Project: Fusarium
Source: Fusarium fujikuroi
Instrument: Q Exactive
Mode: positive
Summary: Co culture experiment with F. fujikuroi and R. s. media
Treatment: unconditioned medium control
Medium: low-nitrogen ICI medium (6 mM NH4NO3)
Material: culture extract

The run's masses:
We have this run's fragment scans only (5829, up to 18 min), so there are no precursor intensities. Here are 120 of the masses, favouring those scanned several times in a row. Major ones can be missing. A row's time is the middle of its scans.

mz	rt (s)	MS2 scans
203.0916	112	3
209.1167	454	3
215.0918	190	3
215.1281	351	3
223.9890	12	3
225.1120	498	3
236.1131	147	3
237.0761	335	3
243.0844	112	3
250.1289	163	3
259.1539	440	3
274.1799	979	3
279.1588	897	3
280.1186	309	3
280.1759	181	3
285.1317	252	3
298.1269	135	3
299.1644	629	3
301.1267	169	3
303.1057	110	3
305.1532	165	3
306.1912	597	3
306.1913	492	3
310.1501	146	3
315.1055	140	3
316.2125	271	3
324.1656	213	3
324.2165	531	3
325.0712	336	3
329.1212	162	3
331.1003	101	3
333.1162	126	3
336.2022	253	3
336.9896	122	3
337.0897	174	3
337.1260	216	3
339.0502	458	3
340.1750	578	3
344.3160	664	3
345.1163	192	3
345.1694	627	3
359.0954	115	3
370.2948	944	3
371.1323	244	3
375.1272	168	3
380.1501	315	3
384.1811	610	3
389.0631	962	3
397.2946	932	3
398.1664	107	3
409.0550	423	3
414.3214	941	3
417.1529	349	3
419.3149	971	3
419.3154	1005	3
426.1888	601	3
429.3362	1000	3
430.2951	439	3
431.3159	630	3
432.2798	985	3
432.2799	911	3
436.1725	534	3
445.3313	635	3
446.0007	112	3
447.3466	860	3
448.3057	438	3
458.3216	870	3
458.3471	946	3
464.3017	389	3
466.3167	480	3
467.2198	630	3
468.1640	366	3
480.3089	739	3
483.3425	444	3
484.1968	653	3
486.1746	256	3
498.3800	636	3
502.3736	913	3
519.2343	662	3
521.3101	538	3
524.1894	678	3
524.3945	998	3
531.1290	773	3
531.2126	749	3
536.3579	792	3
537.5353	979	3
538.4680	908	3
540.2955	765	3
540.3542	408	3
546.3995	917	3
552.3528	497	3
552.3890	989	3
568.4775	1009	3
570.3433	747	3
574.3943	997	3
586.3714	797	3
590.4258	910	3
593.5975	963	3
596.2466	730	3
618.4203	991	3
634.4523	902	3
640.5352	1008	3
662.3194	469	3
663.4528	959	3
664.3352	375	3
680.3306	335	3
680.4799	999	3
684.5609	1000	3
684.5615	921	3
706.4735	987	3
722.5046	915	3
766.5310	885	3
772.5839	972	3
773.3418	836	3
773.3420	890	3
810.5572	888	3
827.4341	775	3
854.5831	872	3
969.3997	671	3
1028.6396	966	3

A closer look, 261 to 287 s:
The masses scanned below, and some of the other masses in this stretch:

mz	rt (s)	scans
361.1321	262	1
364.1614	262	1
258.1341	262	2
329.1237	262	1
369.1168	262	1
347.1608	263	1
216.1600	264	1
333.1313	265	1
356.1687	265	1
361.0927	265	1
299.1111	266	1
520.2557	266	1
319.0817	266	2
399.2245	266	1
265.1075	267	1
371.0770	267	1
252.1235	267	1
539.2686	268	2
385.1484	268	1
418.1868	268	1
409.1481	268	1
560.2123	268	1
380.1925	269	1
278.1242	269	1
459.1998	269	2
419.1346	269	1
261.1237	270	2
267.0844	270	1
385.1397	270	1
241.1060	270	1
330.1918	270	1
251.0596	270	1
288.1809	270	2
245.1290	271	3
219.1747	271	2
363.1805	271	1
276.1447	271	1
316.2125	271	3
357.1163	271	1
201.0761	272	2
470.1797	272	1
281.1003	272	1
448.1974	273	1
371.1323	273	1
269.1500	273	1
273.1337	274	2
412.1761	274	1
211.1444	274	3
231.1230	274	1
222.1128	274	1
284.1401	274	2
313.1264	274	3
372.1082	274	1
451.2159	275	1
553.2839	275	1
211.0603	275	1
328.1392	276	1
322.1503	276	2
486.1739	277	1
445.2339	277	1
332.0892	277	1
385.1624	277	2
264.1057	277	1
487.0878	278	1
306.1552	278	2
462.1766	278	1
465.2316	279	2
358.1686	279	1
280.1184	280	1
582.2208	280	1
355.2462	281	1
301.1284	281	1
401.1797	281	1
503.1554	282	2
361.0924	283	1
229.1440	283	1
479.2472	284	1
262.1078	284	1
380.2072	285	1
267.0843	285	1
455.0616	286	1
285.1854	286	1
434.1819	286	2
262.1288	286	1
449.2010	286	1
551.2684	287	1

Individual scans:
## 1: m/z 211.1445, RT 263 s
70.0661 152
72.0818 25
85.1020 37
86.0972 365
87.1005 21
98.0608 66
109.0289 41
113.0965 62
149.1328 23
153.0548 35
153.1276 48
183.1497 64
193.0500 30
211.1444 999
C11H19N2O2+; most likely C11H18N2O2 as [M+H]+. No structure assigned.
Ranked candidates for C11H18N2O2 [M+H]+:
- Cyclo(proline-leucine), CC(C)CC1NC(=O)C2CCCN2C1=O (44%)
- other (56%)
Annotated peaks:
- m/z 70.0661 C4H8N+
- m/z 72.0818 C4H10N+
- m/z 85.1020 C6H13+
- m/z 86.0972 C5H12N+
- m/z 98.0608 C5H8NO+
- m/z 109.0289 C6H5O2+
- m/z 113.0965 C7H13O+ (C4H6N2O lost)
- m/z 153.1276 C10H17O+ (CH2N2O lost)
- m/z 183.1497 C10H19N2O+ (CO lost)
- m/z 211.1444 C11H19N2O2+ precursor

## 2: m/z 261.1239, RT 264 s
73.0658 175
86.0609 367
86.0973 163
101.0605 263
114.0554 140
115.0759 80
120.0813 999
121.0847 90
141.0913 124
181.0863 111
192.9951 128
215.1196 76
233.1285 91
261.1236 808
C14H17N2O3+; most likely C14H16N2O3 as [M+H]+. No structure assigned. Class: Carboxylic acids and derivatives.
Ranked candidates for C14H16N2O3 [M+H]+:
- cyclo(Phe-4-Hyp), O=C1C(Cc2ccccc2)N=C(O)C2CC(O)CN12 (13%)
- cyclo(-L-Phe-D-6-Hyp), O=C1C(Cc2ccccc2)N=C(O)C2(O)CCCN12 (13%)
- other (74%)
Annotated peaks:
- m/z 73.0658 C4H9O+
- m/z 86.0609 C4H8NO+
- m/z 86.0973 C5H12N+
- m/z 101.0605 C5H9O2+
- m/z 114.0554 C5H8NO2+
- m/z 115.0759 C6H11O2+
- m/z 120.0813 C8H10N+
- m/z 141.0913 C8H13O2+
- m/z 181.0863 C10H13O3+ (C4H4N2 lost)
- m/z 215.1196 C13H15N2O+ (CH2O2 lost)
- m/z 233.1285 C13H17N2O2+ (CO lost)
- m/z 261.1236 C14H17N2O3+ precursor

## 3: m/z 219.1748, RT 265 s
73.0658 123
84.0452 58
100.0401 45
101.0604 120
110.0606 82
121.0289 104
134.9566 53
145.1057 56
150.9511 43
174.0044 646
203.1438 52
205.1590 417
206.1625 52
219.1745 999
Tentative composition C15H23O+. A better scan would help confirm this.

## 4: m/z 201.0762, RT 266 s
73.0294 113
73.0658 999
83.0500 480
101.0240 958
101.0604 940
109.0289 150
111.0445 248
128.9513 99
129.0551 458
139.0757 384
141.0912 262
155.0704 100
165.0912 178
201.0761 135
Tentative composition C9H13O5+.
Annotated peaks:
- m/z 73.0294 C3H5O2+
- m/z 73.0658 C4H9O+
- m/z 83.0500 C5H7O+
- m/z 101.0240 C4H5O3+
- m/z 101.0604 C5H9O2+
- m/z 109.0289 C6H5O2+ (C3H8O3 lost)
- m/z 111.0445 C6H7O2+ (C3H6O3 lost)
- m/z 129.0551 C6H9O3+ (C3H4O2 lost)
- m/z 139.0757 C8H11O2+ (CH2O3 lost)
- m/z 155.0704 C8H11O3+ (CH2O2 lost)
- m/z 201.0761 C9H13O5+ precursor

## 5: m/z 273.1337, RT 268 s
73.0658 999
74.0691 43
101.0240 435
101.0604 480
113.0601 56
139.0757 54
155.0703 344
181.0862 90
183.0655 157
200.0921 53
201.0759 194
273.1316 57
Formula only (level 4): ion C13H21O6+; adduct uncertain.
Annotated peaks:
- m/z 73.0658 C4H9O+
- m/z 101.0240 C4H5O3+
- m/z 101.0604 C5H9O2+
- m/z 113.0601 C6H9O2+
- m/z 139.0757 C8H11O2+
- m/z 155.0703 C8H11O3+
- m/z 181.0862 C10H13O3+ (C3H8O3 lost)
- m/z 183.0655 C9H11O4+ (C4H10O2 lost)
- m/z 201.0759 C9H13O5+ (C4H8O lost)
- m/z 273.1316 C13H21O6+ precursor

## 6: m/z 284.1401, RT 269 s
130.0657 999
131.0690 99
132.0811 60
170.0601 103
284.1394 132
[M+H]+, C16H17N3O2, O=C1NC(Cc2c[nH]c3ccccc23)C(=O)N2CCCC12, cyclo(L-Trp-L-Pro) [level 2].
Annotated peaks:
- m/z 130.0657 C9H8N+ indolylmethyl (quinolinium)
- m/z 132.0811 C9H10N+ (*Cc1c[nH]c2ccccc12)
- m/z 170.0601 C11H8NO+
- m/z 284.1394 C16H18N3O2+ precursor

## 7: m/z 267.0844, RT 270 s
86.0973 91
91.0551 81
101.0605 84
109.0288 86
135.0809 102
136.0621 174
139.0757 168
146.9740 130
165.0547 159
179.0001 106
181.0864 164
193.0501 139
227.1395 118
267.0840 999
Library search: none. No confident formula. Small ions: 136.0621 C5H6N5+, 135.0809 C9H11O+, 109.0288 C6H5O2+, 101.0605 C5H9O2+, 91.0551 C7H7+, 86.0973 C5H12N+.

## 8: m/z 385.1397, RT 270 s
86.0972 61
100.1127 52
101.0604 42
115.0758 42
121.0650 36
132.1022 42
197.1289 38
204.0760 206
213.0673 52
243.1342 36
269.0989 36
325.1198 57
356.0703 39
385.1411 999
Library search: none. No confident formula. Neutral losses: C2H4O2 to 325.1198. Small ions: 115.0758 C6H11O2+, 101.0604 C5H9O2+, 100.1127 C6H14N+, 86.0972 C5H12N+.

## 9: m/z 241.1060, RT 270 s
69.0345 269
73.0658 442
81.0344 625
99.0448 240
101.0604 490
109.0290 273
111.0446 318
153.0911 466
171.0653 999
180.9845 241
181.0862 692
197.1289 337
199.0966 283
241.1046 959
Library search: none. No confident formula. Neutral losses: C2H2O to 199.0966, C2H4O2 to 181.0862. Small ions: 111.0446 C6H7O2+, 109.0290 C6H5O2+, 101.0604 C5H9O2+, 99.0448 C5H7O2+, 81.0344 C5H5O+, 73.0658 C4H9O+, 69.0345 C4H5O+.

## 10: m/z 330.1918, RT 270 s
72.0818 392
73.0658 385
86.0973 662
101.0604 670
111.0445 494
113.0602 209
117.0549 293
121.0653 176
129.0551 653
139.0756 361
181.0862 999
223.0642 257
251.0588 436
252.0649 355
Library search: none. Candidate ion formulas, none certain: C16H28NO6+ 0.49. Small ions: 129.0551 C6H9O3+, 121.0653 C8H9O+, 117.0549 C5H9O3+, 113.0602 C6H9O2+, 111.0445 C6H7O2+, 101.0604 C5H9O2+, 86.0973 C5H12N+, 73.0658 C4H9O+, 72.0818 C4H10N+.

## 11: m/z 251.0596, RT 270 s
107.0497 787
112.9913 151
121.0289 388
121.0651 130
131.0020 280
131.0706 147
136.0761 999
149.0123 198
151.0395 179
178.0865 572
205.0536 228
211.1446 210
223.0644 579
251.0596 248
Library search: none. No confident formula. Neutral losses: CO to 223.0644. Small ions: 136.0761 C8H10NO+, 131.0706 C6H11O3+, 121.0651 C8H9O+, 107.0497 C7H7O+.

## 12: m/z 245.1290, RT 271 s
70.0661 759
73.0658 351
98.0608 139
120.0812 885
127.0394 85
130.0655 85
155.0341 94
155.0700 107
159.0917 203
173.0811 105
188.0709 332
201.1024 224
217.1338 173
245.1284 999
C14H17N2O2+; most likely C14H16N2O2 as [M+H]+. No structure assigned.
Ranked candidates for C14H16N2O2 [M+H]+:
- cyclo(L-Phe-D-Pro), O=C1NC(Cc2ccccc2)C(=O)N2CCCC12 (24%)
- other (76%)
Annotated peaks:
- m/z 70.0661 C4H8N+
- m/z 73.0658 C4H9O+
- m/z 98.0608 C5H8NO+
- m/z 120.0812 C8H10N+
- m/z 130.0655 C9H8N+
- m/z 159.0917 C10H11N2+ (C4H6O2 lost)
- m/z 188.0709 C11H10NO2+ (C3H7N lost)
- m/z 201.1024 C12H13N2O+ (C2H4O lost)
- m/z 217.1338 C13H17N2O+ (CO lost)
- m/z 245.1284 C14H17N2O2+ precursor

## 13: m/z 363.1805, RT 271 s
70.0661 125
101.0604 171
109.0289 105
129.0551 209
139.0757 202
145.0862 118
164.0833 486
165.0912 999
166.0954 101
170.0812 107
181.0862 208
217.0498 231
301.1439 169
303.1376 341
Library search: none. No confident formula. Small ions: 129.0551 C6H9O3+, 109.0289 C6H5O2+, 101.0604 C5H9O2+, 70.0661 C4H8N+.

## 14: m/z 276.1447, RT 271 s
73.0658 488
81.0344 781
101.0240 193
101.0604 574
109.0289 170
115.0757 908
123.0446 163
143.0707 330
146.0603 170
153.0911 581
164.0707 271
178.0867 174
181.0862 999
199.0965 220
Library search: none. Candidate ion formulas, none certain: C12H22NO6+ 0.63. Assuming C12H22NO6+: fragments: 199.0965 C10H15O4+, 181.0862 C10H13O3+, 178.0867 C10H12NO2+, 164.0707 C9H10NO2+, 153.0911 C9H13O2+, 146.0603 C9H8NO+, 143.0707 C7H11O3+, 123.0446 C7H7O2+, 115.0757 C6H11O2+, 109.0289 C6H5O2+, 101.0604 C5H9O2+, 101.0240 C4H5O3+, 81.0344 C5H5O+, 73.0658 C4H9O+. Neutral losses: C8H13NO5 to 73.0658.

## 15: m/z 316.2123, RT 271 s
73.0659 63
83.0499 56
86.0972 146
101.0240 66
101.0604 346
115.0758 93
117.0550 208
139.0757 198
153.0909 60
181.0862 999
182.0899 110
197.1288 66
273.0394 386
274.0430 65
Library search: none. No confident formula. Small ions: 117.0550 C5H9O3+, 115.0758 C6H11O2+, 101.0604 C5H9O2+, 101.0240 C4H5O3+, 86.0972 C5H12N+, 83.0499 C5H7O+.

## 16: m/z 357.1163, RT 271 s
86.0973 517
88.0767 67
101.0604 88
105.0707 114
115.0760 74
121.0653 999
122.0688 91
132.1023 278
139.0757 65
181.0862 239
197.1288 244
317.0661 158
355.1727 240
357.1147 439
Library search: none. No confident formula. Neutral losses: C6H8O6 to 181.0862. Small ions: 132.1023 C6H14NO2+, 121.0653 C8H9O+, 115.0760 C6H11O2+, 105.0707 C8H9+, 101.0604 C5H9O2+, 88.0767 C4H10NO+, 86.0973 C5H12N+.

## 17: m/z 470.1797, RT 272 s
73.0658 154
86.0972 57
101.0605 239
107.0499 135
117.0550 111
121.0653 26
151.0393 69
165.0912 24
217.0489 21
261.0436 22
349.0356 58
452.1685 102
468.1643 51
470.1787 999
Tentative composition C23H29NNaO8+. Another ion of the same compound would help confirm this.
Annotated peaks:
- m/z 73.0658 C4H9O+
- m/z 86.0972 C5H12N+
- m/z 101.0605 C5H9O2+
- m/z 107.0499 C7H7O+
- m/z 117.0550 C5H9O3+
- m/z 121.0653 C8H9O+
- m/z 151.0393 C8H7O3+
- m/z 165.0912 C10H13O2+
- m/z 217.0489 C10H10NaO4+
- m/z 452.1685 C23H27NNaO7+ (H2O lost)
- m/z 470.1787 C23H29NNaO8+ precursor

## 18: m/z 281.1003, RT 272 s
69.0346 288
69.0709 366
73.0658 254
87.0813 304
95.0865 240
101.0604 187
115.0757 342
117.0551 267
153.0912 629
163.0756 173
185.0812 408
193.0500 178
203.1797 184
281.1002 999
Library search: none. No confident formula. Small ions: 117.0551 C5H9O3+, 115.0757 C6H11O2+, 101.0604 C5H9O2+, 95.0865 C7H11+, 87.0813 C5H11O+, 73.0658 C4H9O+, 69.0709 C5H9+.

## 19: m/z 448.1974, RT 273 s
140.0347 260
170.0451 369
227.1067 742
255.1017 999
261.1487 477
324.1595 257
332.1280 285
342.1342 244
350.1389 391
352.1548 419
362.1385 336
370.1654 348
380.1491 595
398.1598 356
C23H30NO8+; most likely C23H29NO8 as [M+H]+. No structure assigned.
Annotated peaks:
- m/z 140.0347 C6H6NO3+
- m/z 170.0451 C7H8NO4+
- m/z 227.1067 C15H15O2+
- m/z 255.1017 C16H15O3+
- m/z 261.1487 C16H21O3+
- m/z 324.1595 C20H22NO3+
- m/z 332.1280 C21H18NO3+
- m/z 342.1342 C19H20NO5+
- m/z 350.1389 C21H20NO4+
- m/z 352.1548 C21H22NO4+
- m/z 362.1385 C22H20NO4+
- m/z 370.1654 C21H24NO5+ (C2H6O3 lost)
- m/z 380.1491 C22H22NO5+
- m/z 398.1598 C22H24NO6+

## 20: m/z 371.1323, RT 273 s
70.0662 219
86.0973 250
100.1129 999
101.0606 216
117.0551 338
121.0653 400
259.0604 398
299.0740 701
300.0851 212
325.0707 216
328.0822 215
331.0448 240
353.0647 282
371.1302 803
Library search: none. No confident formula. Small ions: 121.0653 C8H9O+, 117.0551 C5H9O3+, 101.0606 C5H9O2+, 100.1129 C6H14N+, 86.0973 C5H12N+.

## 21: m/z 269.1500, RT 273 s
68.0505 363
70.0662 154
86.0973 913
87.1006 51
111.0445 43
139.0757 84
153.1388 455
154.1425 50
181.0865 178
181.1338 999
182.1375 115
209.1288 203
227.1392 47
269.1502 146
C13H21N2O4+; most likely C13H20N2O4 as [M+H]+. No structure assigned.
Annotated peaks:
- m/z 68.0505 C4H6N+
- m/z 70.0662 C4H8N+
- m/z 86.0973 C5H12N+
- m/z 111.0445 C6H7O2+
- m/z 139.0757 C8H11O2+
- m/z 153.1388 C9H17N2+
- m/z 181.0865 C10H13O3+ (C3H8N2O lost)
- m/z 181.1338 C10H17N2O+ (C3H4O3 lost)
- m/z 209.1288 C11H17N2O2+ (C2H4O2 lost)
- m/z 227.1392 C11H19N2O3+ (C2H2O lost)
- m/z 269.1502 C13H21N2O4+ precursor

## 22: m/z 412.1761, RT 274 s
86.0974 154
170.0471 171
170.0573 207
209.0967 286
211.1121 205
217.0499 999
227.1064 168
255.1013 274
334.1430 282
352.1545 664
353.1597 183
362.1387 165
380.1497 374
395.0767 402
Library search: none. No confident formula. Neutral losses: C8H13NO5 to 209.0967. Small ions: 86.0974 C5H12N+.

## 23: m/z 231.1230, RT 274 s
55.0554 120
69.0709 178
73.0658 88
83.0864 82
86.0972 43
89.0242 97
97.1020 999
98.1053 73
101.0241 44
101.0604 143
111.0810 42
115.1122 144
Tentative composition C11H19O5+. The call may need more than this one scan.
Annotated peaks:
- m/z 55.0554 C4H7+
- m/z 69.0709 C5H9+
- m/z 73.0658 C4H9O+
- m/z 83.0864 C6H11+
- m/z 89.0242 C3H5O3+
- m/z 97.1020 C7H13+
- m/z 101.0241 C4H5O3+
- m/z 101.0604 C5H9O2+
- m/z 111.0810 C7H11O+
- m/z 115.1122 C7H15O+

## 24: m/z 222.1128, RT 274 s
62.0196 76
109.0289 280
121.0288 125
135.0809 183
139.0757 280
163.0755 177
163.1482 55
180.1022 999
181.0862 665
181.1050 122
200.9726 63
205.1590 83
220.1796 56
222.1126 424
Composition C12H16NO3+; not identified further.
Annotated peaks:
- m/z 109.0289 C6H5O2+
- m/z 121.0288 C7H5O2+
- m/z 135.0809 C9H11O+ (C3H5NO2 lost)
- m/z 139.0757 C8H11O2+ (C4H5NO lost)
- m/z 163.0755 C10H11O2+ (C2H5NO lost)
- m/z 180.1022 C10H14NO2+ (C2H2O lost)
- m/z 181.0862 C10H13O3+ (C2H3N lost)
- m/z 222.1126 C12H16NO3+ precursor

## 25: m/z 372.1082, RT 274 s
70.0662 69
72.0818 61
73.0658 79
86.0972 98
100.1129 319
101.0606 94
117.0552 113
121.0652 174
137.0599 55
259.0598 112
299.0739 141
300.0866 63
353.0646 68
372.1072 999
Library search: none. No confident formula. Small ions: 121.0652 C8H9O+, 117.0552 C5H9O3+, 101.0606 C5H9O2+, 100.1129 C6H14N+, 86.0972 C5H12N+, 73.0658 C4H9O+, 72.0818 C4H10N+.

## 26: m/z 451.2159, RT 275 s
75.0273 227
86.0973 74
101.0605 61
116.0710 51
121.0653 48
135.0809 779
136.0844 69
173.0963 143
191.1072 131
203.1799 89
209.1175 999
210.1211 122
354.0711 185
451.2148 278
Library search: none. No confident formula. Small ions: 135.0809 C9H11O+, 116.0710 C5H10NO2+, 101.0605 C5H9O2+, 86.0973 C5H12N+.

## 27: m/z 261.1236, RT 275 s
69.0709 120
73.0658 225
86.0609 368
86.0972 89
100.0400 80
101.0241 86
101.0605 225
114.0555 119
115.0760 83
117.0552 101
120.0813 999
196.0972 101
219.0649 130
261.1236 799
Composition C14H17N2O3+; not identified further.
Annotated peaks:
- m/z 69.0709 C5H9+
- m/z 73.0658 C4H9O+
- m/z 86.0609 C4H8NO+
- m/z 86.0972 C5H12N+
- m/z 100.0400 C4H6NO2+
- m/z 101.0241 C4H5O3+
- m/z 101.0605 C5H9O2+
- m/z 114.0555 C5H8NO2+
- m/z 115.0760 C6H11O2+
- m/z 117.0552 C5H9O3+
- m/z 120.0813 C8H10N+
- m/z 196.0972 C10H14NO3+ (C4H3N lost)
- m/z 261.1236 C14H17N2O3+ precursor

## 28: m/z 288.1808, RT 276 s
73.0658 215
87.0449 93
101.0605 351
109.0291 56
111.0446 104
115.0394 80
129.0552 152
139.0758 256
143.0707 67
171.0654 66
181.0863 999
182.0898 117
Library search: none. Candidate ion formulas, none certain: C14H26NO5+ 0.33. Small ions: 143.0707 C7H11O3+, 129.0552 C6H9O3+, 115.0394 C5H7O3+, 111.0446 C6H7O2+, 101.0605 C5H9O2+, 87.0449 C4H7O2+, 73.0658 C4H9O+.

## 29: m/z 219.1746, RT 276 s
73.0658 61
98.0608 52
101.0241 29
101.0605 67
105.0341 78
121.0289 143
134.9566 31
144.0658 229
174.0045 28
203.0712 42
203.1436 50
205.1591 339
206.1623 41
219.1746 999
Tentative composition C15H23O+. A better scan would help confirm this.

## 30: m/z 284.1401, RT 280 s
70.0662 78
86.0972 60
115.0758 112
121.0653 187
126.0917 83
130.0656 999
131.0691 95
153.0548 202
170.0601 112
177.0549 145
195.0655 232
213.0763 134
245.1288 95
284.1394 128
[M+H]+ of C16H17N3O2; a weak lead is cyclo(L-Trp-L-Pro), O=C1NC(Cc2c[nH]c3ccccc23)C(=O)N2CCCC12 or something close to it.
Annotated peaks:
- m/z 70.0662 C4H8N+
- m/z 86.0972 C5H12N+
- m/z 115.0758 C6H11O2+
- m/z 121.0653 C8H9O+
- m/z 126.0917 C7H12NO+
- m/z 130.0656 C9H8N+
- m/z 170.0601 C11H8NO+
- m/z 245.1288 C14H17N2O2+ (C2HN lost)
- m/z 284.1394 C16H18N3O2+ precursor

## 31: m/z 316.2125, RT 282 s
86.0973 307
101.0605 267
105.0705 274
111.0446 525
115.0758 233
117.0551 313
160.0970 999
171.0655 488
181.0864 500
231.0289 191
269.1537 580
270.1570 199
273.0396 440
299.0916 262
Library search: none. No confident formula. Small ions: 117.0551 C5H9O3+, 115.0758 C6H11O2+, 111.0446 C6H7O2+, 105.0705 C8H9+, 101.0605 C5H9O2+, 86.0973 C5H12N+.

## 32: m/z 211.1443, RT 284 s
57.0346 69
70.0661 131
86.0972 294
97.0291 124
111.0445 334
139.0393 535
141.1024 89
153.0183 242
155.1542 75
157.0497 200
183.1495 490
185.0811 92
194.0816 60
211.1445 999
C11H19N2O2+; most likely C11H18N2O2 as [M+H]+. No structure assigned.
Annotated peaks:
- m/z 57.0346 C3H5O+
- m/z 70.0661 C4H8N+
- m/z 86.0972 C5H12N+
- m/z 97.0291 C5H5O2+
- m/z 111.0445 C6H7O2+
- m/z 141.1024 C7H13N2O+ (C4H6O lost)
- m/z 155.1542 C9H19N2+ (C2O2 lost)
- m/z 183.1495 C10H19N2O+ (CO lost)
- m/z 211.1445 C11H19N2O2+ precursor

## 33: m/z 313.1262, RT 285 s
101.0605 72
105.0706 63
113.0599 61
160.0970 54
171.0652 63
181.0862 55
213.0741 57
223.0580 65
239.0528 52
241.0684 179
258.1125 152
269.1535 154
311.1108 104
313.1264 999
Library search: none. No confident formula. Small ions: 105.0706 C8H9+, 101.0605 C5H9O2+.

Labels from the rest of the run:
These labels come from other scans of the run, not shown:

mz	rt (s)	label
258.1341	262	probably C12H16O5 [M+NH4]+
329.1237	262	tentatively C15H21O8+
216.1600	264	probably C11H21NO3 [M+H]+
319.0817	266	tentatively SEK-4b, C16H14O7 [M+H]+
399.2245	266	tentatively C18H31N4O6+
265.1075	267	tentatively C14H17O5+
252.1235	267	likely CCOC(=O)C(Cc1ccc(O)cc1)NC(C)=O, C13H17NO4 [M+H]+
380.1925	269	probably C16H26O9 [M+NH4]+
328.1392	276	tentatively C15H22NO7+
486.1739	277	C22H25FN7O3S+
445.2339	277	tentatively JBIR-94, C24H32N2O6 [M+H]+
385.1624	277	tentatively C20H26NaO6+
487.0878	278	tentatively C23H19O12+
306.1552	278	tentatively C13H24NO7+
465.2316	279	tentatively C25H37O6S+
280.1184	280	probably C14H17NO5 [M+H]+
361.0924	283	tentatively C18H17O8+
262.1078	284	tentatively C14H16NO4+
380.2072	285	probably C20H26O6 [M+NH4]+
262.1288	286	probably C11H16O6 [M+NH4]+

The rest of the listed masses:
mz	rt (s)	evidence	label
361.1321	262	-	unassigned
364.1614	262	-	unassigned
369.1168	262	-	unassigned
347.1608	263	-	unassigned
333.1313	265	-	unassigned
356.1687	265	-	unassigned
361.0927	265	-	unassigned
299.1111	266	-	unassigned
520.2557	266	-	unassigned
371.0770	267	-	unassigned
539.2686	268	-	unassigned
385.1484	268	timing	probably [M+Na]+ of the molecule that gives 380.1925 (C16H26O9)
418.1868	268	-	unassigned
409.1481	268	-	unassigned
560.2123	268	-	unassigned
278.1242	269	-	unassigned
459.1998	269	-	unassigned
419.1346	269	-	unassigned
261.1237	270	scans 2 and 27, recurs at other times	probably C14H16N2O3 [M+H]+ (perhaps background, or a peak's tail)
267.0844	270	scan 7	unassigned
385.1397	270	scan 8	unassigned
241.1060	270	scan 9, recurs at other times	unassigned (perhaps background, or a peak's tail)
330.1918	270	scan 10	unassigned
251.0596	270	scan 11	unassigned
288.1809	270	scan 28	unassigned
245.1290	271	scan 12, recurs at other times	probably C14H16N2O2 [M+H]+ (perhaps background, or a peak's tail)
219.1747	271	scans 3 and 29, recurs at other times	tentatively C15H23O+ (perhaps background, or a peak's tail)
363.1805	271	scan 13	unassigned
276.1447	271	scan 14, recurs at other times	unassigned (perhaps background, or a peak's tail)
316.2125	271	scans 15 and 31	unassigned
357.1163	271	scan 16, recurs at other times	unassigned (perhaps background, or a peak's tail)
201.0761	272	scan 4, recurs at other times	tentatively C9H13O5+ (perhaps background, or a peak's tail)
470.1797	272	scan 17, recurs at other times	tentatively C23H29NNaO8+ (perhaps background, or a peak's tail)
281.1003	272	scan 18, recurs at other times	unassigned (perhaps background, or a peak's tail)
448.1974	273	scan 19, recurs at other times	probably C23H29NO8 [M+H]+ (perhaps background, or a peak's tail)
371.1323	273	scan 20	unassigned
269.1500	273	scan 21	probably C13H20N2O4 [M+H]+
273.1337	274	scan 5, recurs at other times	C13H21O6+ (perhaps background, or a peak's tail)
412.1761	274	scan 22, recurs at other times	unassigned (perhaps background, or a peak's tail)
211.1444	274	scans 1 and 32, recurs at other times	probably C11H18N2O2 [M+H]+ (perhaps background, or a peak's tail)
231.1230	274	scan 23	tentatively C11H19O5+
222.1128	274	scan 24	C12H16NO3+
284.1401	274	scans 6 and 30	putatively cyclo(L-Trp-L-Pro), C16H17N3O2 [M+H]+
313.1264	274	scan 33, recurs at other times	unassigned (perhaps background, or a peak's tail)
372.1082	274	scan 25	unassigned
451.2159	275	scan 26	unassigned
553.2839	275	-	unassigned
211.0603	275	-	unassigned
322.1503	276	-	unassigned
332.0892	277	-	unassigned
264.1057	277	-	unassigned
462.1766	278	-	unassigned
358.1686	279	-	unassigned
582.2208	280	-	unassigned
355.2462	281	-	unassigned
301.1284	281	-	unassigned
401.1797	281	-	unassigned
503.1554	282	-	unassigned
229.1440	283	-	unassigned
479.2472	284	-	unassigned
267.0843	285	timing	probably [M+Na]+ of the molecule that gives 262.1288 (C11H16O6)
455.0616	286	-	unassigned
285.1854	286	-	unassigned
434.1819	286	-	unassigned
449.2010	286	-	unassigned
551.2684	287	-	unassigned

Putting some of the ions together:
- At 269 s, 2 masses probably come from one molecule, C16H26O9: 380.1925 [M+NH4]+ and 385.1484 [M+Na]+.
- At 286 s, 2 masses probably come from one molecule, C11H16O6: 262.1288 [M+NH4]+ and 267.0843 [M+Na]+.